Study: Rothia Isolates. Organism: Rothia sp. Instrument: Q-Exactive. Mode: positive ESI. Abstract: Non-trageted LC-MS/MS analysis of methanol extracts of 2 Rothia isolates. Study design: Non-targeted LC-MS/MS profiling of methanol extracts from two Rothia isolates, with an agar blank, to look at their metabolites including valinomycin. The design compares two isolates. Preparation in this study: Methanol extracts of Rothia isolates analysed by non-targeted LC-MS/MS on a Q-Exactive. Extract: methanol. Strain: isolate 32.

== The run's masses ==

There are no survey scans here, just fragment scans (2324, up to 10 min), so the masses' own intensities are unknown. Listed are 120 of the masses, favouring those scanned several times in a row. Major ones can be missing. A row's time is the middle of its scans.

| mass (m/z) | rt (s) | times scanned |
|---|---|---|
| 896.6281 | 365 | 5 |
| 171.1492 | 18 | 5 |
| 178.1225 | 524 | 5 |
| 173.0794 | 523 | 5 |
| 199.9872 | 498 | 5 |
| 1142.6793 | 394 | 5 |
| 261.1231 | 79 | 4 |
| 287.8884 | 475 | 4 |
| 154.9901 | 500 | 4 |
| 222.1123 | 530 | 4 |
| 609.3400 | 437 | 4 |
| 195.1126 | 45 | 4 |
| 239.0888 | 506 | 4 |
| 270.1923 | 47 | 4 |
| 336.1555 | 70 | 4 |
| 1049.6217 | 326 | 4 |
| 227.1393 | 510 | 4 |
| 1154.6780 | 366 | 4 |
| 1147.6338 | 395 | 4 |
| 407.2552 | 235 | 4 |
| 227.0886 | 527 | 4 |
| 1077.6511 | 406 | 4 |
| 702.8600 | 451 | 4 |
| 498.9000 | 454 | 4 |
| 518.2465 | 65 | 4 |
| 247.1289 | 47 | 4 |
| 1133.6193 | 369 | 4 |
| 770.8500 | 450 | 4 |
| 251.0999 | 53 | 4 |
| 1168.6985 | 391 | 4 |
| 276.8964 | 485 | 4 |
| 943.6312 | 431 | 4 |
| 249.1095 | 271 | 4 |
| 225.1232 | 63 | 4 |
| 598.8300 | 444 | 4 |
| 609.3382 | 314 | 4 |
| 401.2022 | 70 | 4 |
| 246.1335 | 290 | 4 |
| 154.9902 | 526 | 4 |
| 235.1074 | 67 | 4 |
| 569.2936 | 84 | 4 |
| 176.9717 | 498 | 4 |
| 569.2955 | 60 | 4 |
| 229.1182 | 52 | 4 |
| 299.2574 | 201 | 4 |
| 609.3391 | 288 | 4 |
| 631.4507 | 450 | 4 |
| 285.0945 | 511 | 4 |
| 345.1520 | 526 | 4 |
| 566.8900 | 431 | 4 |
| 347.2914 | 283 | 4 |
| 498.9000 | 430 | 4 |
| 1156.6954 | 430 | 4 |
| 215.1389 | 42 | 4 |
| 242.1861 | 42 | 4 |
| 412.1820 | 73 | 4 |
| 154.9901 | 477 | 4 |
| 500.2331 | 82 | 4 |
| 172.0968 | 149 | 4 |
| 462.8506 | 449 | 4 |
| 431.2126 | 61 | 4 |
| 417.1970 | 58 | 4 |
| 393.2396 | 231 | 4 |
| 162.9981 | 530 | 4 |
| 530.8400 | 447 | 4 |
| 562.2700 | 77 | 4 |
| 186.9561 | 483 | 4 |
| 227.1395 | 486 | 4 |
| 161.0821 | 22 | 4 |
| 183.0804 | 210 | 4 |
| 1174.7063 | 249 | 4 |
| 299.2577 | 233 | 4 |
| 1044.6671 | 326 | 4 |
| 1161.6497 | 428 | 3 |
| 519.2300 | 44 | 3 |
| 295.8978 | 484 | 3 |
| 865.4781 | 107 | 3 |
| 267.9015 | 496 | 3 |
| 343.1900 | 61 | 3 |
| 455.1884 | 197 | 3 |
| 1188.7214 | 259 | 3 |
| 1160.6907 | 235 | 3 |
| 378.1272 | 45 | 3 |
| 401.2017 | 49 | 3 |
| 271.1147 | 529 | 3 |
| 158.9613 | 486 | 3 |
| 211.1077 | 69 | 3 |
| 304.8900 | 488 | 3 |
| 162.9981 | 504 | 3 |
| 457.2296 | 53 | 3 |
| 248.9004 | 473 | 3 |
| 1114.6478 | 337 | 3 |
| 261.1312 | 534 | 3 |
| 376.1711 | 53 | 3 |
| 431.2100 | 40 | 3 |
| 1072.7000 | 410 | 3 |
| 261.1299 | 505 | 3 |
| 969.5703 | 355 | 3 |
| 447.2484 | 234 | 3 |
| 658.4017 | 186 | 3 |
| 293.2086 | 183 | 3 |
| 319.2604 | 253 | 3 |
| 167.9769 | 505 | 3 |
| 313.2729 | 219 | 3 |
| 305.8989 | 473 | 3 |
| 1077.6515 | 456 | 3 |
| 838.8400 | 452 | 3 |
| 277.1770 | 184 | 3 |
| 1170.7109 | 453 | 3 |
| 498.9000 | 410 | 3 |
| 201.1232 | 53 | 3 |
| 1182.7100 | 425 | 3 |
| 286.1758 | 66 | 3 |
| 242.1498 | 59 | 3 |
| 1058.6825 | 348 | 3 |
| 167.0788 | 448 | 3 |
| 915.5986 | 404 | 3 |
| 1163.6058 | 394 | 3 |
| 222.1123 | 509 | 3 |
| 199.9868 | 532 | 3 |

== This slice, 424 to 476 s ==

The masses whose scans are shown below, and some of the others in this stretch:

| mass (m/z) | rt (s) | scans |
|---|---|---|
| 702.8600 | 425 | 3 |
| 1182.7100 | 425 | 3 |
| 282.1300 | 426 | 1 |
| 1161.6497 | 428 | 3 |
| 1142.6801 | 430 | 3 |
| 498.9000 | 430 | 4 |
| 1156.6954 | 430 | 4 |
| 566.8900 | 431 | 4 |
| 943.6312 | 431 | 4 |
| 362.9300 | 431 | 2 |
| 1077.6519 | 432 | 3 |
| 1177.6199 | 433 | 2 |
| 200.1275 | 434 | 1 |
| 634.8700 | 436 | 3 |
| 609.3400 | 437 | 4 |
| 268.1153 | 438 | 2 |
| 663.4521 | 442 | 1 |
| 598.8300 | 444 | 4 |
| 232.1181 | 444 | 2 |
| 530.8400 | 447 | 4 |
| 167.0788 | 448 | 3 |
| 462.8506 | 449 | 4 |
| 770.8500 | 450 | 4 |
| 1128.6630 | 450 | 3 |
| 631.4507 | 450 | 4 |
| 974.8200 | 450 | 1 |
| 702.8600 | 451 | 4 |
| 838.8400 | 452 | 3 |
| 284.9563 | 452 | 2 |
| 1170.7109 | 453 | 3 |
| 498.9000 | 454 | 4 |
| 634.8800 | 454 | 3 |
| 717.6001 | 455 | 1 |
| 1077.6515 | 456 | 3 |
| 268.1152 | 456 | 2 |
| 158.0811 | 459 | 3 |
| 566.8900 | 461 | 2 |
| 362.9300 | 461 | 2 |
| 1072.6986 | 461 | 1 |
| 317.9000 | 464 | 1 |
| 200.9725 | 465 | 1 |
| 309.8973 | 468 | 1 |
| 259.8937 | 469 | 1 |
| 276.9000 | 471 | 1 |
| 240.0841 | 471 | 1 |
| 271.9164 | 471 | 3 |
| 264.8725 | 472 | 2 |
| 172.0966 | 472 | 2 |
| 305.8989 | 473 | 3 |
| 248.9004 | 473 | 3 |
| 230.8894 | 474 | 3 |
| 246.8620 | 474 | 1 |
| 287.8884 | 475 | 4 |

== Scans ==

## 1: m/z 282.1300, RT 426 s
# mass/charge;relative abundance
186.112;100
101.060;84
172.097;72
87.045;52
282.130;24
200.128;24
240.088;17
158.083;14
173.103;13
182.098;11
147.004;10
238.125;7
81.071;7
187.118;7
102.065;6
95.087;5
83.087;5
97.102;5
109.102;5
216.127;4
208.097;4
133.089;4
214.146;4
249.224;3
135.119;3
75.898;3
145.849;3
Small ions: 172.097 C8H14NO3+, 101.060 C5H9O2+, 87.045 C4H7O2+. Formula: undetermined. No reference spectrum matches.

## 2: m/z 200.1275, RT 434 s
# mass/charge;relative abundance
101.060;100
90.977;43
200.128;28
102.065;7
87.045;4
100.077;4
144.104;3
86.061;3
Composition C10H18NO3+; not identified further. Estimated probability 0.98.
Peaks:
  87.045: C4H7O2+
  101.060: C5H9O2+ (C5H9NO lost)
  200.128: precursor

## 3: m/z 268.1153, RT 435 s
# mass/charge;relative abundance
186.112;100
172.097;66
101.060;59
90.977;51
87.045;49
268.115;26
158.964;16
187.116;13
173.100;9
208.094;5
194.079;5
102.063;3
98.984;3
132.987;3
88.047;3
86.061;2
Composition C11H19NNaO5+; not identified further. This ion alone may not settle the call. Estimated probability 0.96.
Peaks:
  87.045: C4H7O2+
  101.060: C5H9O2+
  172.097: C8H14NO3+ (C3H5NaO2 lost)
  186.112: C9H16NO3+ (C2H3NaO2 lost)
  194.079: C8H13NNaO3+ (C3H6O2 lost)
  208.094: C9H15NNaO3+ (C2H4O2 lost)
  268.115: precursor

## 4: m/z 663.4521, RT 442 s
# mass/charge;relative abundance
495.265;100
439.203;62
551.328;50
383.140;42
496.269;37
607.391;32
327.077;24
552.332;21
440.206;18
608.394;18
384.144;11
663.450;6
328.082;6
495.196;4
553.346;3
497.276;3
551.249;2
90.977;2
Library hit: Tris(2,4-di-tert-butylphenyl)phosphate; C42H63O4P; [M+H]+; CC(C)(C)c1ccc(OP(=O)(Oc2ccc(C(C)(C)C)cc2C(C)(C)C)Oc2ccc(C(C)(C)C)cc2C(C)(C)C)c(C(C)(C)C)c1.
Peaks:
  327.077: C18H16O4P+
  383.140: C22H24O4P+
  439.203: C26H32O4P+
  495.265: C30H40O4P+
  551.328: C34H48O4P+
  607.391: C38H56O4P+ (C4H8 lost)
  663.450: precursor

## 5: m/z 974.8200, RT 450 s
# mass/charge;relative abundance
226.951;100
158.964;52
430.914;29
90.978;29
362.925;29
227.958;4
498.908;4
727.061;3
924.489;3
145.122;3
Likely salt cluster ion. Estimated probability 0.88.

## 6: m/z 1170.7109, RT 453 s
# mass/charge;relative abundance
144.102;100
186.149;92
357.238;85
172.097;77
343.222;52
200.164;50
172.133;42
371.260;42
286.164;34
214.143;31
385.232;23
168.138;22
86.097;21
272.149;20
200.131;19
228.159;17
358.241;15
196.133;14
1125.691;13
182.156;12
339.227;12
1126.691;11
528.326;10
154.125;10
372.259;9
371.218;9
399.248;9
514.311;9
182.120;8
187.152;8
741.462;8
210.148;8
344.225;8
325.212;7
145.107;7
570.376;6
C57H100N7O18+; most likely C57H96N6O18 as [M+NH4]+. No structure assigned. Estimated probability 0.96.
Peaks:
  86.097: C5H12N+
  144.102: C7H14NO2+
  168.138: C10H18NO+
  172.097: C8H14NO3+
  172.133: C9H18NO2+
  186.149: C10H20NO2+
  196.133: C11H18NO2+
  200.131: C13H16N2+•
  200.164: C11H22NO2+
  210.148: C12H20NO2+
  214.143: C11H20NO3+
  228.159: C12H22NO3+
  272.149: C13H22NO5+
  286.164: C14H24NO5+
  325.212: C17H29N2O4+
  343.222: C17H31N2O5+
  357.238: C18H33N2O5+
  371.260: C13H35N6O6+
  385.232: C19H33N2O6+
  1125.691: C56H97N6O17+ (CH3NO lost)

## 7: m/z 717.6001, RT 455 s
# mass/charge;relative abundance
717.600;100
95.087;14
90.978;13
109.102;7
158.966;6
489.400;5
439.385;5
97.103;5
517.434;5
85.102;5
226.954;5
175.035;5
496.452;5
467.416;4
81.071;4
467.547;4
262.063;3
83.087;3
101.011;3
Ion formula probably C43H82NaO6+.

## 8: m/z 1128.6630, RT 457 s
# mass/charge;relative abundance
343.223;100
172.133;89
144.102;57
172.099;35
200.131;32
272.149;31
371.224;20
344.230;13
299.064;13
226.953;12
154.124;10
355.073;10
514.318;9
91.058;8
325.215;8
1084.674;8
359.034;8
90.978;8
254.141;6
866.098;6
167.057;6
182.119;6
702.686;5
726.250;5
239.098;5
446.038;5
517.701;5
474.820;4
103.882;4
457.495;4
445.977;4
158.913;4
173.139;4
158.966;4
[M+NH4]+ of C54H90N6O18, probably valinomycin, CC1OC(=O)C(C(C)C)N=C(O)C(C(C)C)OC(=O)C(C(C)C)N=C(O)C(C)OC(=O)C(C(C)C)N=C(O)C(C(C)C)OC(=O)C(C(C)C)N=C(O)C(C)OC(=O)C(C(C)C)N=C(O)C(C(C)C)OC(=O)C(C(C)C)N=C1O. Estimated probability 0.85.
Structure candidates for C54H90N6O18 [M+NH4]+, most likely first:
  0.85 valinomycin, CC1OC(=O)C(C(C)C)N=C(O)C(C(C)C)OC(=O)C(C(C)C)N=C(O)C(C)OC(=O)C(C(C)C)N=C(O)C(C(C)C)OC(=O)C(C(C)C)N=C(O)C(C)OC(=O)C(C(C)C)N=C(O)C(C(C)C)OC(=O)C(C(C)C)N=C1O
  0.15 other
Peaks:
  144.102: C7H14NO2+
  167.057: C6H7N4O2+
  172.099: C11H12N2+•
  172.133: C9H18NO2+
  200.131: C13H16N2+•
  239.098: C6H15N4O6+
  272.149: C13H22NO5+
  325.215: C22H29O2+
  343.223: C17H31N2O5+
  344.230: C15H30N5O4+
  457.495: C26H61N6+
  1084.674: C53H94N7O16+ (CO2 lost)

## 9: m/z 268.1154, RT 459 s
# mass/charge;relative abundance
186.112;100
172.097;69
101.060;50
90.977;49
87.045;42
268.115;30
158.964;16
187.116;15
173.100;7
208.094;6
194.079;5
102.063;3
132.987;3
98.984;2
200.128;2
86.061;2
Composition C11H19NNaO5+; not identified further. This ion alone may not settle the call. Estimated probability 0.93.
Peaks:
  87.045: C4H7O2+
  101.060: C5H9O2+
  172.097: C8H14NO3+ (C3H5NaO2 lost)
  186.112: C9H16NO3+ (C2H3NaO2 lost)
  194.079: C8H13NNaO3+ (C3H6O2 lost)
  208.094: C9H15NNaO3+ (C2H4O2 lost)
  268.115: precursor

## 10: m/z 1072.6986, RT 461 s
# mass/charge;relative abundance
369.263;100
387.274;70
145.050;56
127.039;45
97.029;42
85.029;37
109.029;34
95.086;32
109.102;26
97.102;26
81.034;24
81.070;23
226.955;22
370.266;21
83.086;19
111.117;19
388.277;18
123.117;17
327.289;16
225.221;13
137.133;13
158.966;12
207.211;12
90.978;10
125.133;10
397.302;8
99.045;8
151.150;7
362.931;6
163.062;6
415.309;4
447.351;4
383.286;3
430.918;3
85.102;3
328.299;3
Small ions: 145.050 C6H9O4+, 137.133 C10H17+, 127.039 C6H7O3+, 125.133 C9H17+, 123.117 C9H15+, 111.117 C8H15+, 109.102 C8H13+, 109.029 C6H5O2+, 97.102 C7H13+, 97.029 C5H5O2+, 95.086 C7H11+, 85.029 C4H5O2+, 83.086 C6H11+, 81.070 C6H9+, 81.034 C5H5O+. Formula: undetermined. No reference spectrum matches.

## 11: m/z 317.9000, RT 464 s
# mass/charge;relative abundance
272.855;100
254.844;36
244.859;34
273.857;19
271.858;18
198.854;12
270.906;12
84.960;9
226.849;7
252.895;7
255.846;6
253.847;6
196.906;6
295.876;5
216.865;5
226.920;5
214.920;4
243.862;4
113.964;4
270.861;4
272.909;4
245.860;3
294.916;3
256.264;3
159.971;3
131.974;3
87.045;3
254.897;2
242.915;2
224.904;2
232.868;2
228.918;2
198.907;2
Likely inorganic or metal-containing ion. Estimated probability 0.80.

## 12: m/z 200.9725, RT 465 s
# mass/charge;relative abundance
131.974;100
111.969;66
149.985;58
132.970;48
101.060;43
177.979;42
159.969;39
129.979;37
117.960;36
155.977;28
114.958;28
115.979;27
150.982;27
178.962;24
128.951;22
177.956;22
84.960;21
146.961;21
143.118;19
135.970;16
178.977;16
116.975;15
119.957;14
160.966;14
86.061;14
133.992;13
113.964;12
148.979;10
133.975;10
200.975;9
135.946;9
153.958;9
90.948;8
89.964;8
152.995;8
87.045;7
Likely inorganic or metal-containing ion. Estimated probability 0.80.

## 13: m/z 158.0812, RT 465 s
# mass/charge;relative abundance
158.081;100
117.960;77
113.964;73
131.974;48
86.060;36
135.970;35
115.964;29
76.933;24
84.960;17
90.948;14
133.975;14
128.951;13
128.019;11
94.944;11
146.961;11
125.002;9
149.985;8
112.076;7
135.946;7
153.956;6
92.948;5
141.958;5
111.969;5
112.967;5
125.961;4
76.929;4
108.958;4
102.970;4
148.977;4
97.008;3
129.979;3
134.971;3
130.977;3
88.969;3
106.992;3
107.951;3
Likely inorganic or metal-containing ion. Estimated probability 0.80.

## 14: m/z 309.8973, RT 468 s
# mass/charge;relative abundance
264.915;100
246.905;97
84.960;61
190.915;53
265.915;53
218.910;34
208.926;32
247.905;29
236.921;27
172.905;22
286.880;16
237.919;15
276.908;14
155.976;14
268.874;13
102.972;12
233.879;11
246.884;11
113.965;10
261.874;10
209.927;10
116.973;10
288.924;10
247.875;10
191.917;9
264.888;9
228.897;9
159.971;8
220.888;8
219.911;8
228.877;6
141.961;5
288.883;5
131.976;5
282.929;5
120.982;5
Likely inorganic or metal-containing ion. Estimated probability 0.80.

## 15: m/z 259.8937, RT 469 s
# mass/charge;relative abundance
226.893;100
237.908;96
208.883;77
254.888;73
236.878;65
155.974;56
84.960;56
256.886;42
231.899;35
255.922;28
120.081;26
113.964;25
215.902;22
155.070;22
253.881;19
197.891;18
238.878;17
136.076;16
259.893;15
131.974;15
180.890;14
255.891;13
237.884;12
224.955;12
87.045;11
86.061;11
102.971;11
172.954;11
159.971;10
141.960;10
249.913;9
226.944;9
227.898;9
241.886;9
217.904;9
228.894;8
Likely inorganic or metal-containing ion. Estimated probability 0.80.

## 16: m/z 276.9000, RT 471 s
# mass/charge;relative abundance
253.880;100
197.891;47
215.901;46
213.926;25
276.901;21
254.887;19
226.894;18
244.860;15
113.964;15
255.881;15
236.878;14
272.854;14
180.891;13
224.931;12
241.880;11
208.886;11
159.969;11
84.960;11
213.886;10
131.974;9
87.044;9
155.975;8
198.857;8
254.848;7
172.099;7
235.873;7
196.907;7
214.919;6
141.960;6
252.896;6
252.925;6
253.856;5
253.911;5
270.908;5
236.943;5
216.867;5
Likely inorganic or metal-containing ion. Estimated probability 0.80.

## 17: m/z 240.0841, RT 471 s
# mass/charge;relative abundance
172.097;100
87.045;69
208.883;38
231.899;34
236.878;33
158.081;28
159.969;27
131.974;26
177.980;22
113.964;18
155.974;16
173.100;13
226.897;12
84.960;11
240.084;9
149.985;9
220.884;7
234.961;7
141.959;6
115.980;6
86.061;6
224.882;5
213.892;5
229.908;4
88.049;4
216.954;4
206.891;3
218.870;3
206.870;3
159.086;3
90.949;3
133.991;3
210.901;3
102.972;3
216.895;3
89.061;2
Ion formula probably C9H15NNaO5+. This ion alone may not settle the call. Much of the strong signal is not assigned to this ion.

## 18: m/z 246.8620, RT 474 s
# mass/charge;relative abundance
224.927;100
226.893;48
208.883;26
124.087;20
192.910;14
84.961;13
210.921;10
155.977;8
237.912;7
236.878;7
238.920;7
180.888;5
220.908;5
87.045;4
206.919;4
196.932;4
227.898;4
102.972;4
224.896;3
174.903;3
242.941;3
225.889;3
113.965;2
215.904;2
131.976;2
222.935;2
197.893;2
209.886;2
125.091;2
Likely inorganic or metal-containing ion. Estimated probability 0.80.

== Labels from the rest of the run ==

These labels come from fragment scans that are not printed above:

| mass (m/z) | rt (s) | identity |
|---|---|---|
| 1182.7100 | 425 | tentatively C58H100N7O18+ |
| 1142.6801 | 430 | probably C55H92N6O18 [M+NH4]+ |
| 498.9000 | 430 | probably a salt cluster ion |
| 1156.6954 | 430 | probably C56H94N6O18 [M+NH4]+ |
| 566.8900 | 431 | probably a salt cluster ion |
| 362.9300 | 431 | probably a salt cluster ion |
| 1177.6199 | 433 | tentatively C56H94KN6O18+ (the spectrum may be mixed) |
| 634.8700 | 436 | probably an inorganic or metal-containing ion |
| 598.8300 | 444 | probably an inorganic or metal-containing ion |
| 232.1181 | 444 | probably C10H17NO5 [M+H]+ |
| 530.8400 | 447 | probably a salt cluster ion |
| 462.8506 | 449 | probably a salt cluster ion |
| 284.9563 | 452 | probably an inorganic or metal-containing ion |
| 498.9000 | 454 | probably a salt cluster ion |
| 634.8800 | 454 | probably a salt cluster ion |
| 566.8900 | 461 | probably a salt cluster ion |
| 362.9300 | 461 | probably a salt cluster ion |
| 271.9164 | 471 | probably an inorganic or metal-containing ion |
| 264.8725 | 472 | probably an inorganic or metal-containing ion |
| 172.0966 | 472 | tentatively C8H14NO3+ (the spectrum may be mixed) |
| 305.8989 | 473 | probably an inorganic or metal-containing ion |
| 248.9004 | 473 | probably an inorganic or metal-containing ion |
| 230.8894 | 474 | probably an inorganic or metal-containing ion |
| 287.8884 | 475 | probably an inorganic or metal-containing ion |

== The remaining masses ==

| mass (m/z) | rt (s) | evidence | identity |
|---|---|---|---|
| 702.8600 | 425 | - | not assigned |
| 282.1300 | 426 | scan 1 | not assigned |
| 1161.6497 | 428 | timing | probably [M+Na]+ of the molecule that gives 1156.6954 (C56H94N6O18) |
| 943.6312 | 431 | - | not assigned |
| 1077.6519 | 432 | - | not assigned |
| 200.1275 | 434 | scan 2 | C10H18NO3+ |
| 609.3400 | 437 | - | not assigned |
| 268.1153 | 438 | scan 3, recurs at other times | probably C11H19NNaO5+ (perhaps background, or a peak's tail) |
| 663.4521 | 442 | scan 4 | putatively Tris(2,4-di-tert-butylphenyl)phosphate, C42H63O4P [M+H]+, usually a lab contaminant |
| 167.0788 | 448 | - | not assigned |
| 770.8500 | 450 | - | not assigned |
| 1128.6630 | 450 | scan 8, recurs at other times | likely valinomycin, C54H90N6O18 [M+NH4]+ (perhaps background, or a peak's tail) |
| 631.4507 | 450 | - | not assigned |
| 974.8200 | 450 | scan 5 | probably a salt cluster ion |
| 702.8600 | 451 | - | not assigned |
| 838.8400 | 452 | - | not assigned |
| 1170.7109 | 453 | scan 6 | probably C57H96N6O18 [M+NH4]+ |
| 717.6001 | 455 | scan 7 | tentatively C43H82NaO6+ |
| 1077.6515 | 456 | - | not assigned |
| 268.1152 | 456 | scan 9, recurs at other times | probably C11H19NNaO5+ (perhaps background, or a peak's tail) |
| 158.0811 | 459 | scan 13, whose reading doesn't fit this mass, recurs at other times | not assigned (perhaps background, or a peak's tail) |
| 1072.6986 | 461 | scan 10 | not assigned |
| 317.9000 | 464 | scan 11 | probably an inorganic or metal-containing ion |
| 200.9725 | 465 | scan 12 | probably an inorganic or metal-containing ion |
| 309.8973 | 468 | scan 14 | probably an inorganic or metal-containing ion |
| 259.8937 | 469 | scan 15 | probably an inorganic or metal-containing ion |
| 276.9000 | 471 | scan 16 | probably an inorganic or metal-containing ion |
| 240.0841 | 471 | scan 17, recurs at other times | tentatively C9H15NNaO5+ (the spectrum may be mixed) (perhaps background, or a peak's tail) |
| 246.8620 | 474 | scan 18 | probably an inorganic or metal-containing ion |

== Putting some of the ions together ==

- At 430 s, 2 masses probably come from one molecule, C56H94N6O18: 1156.6954 [M+NH4]+ and 1161.6497 [M+Na]+.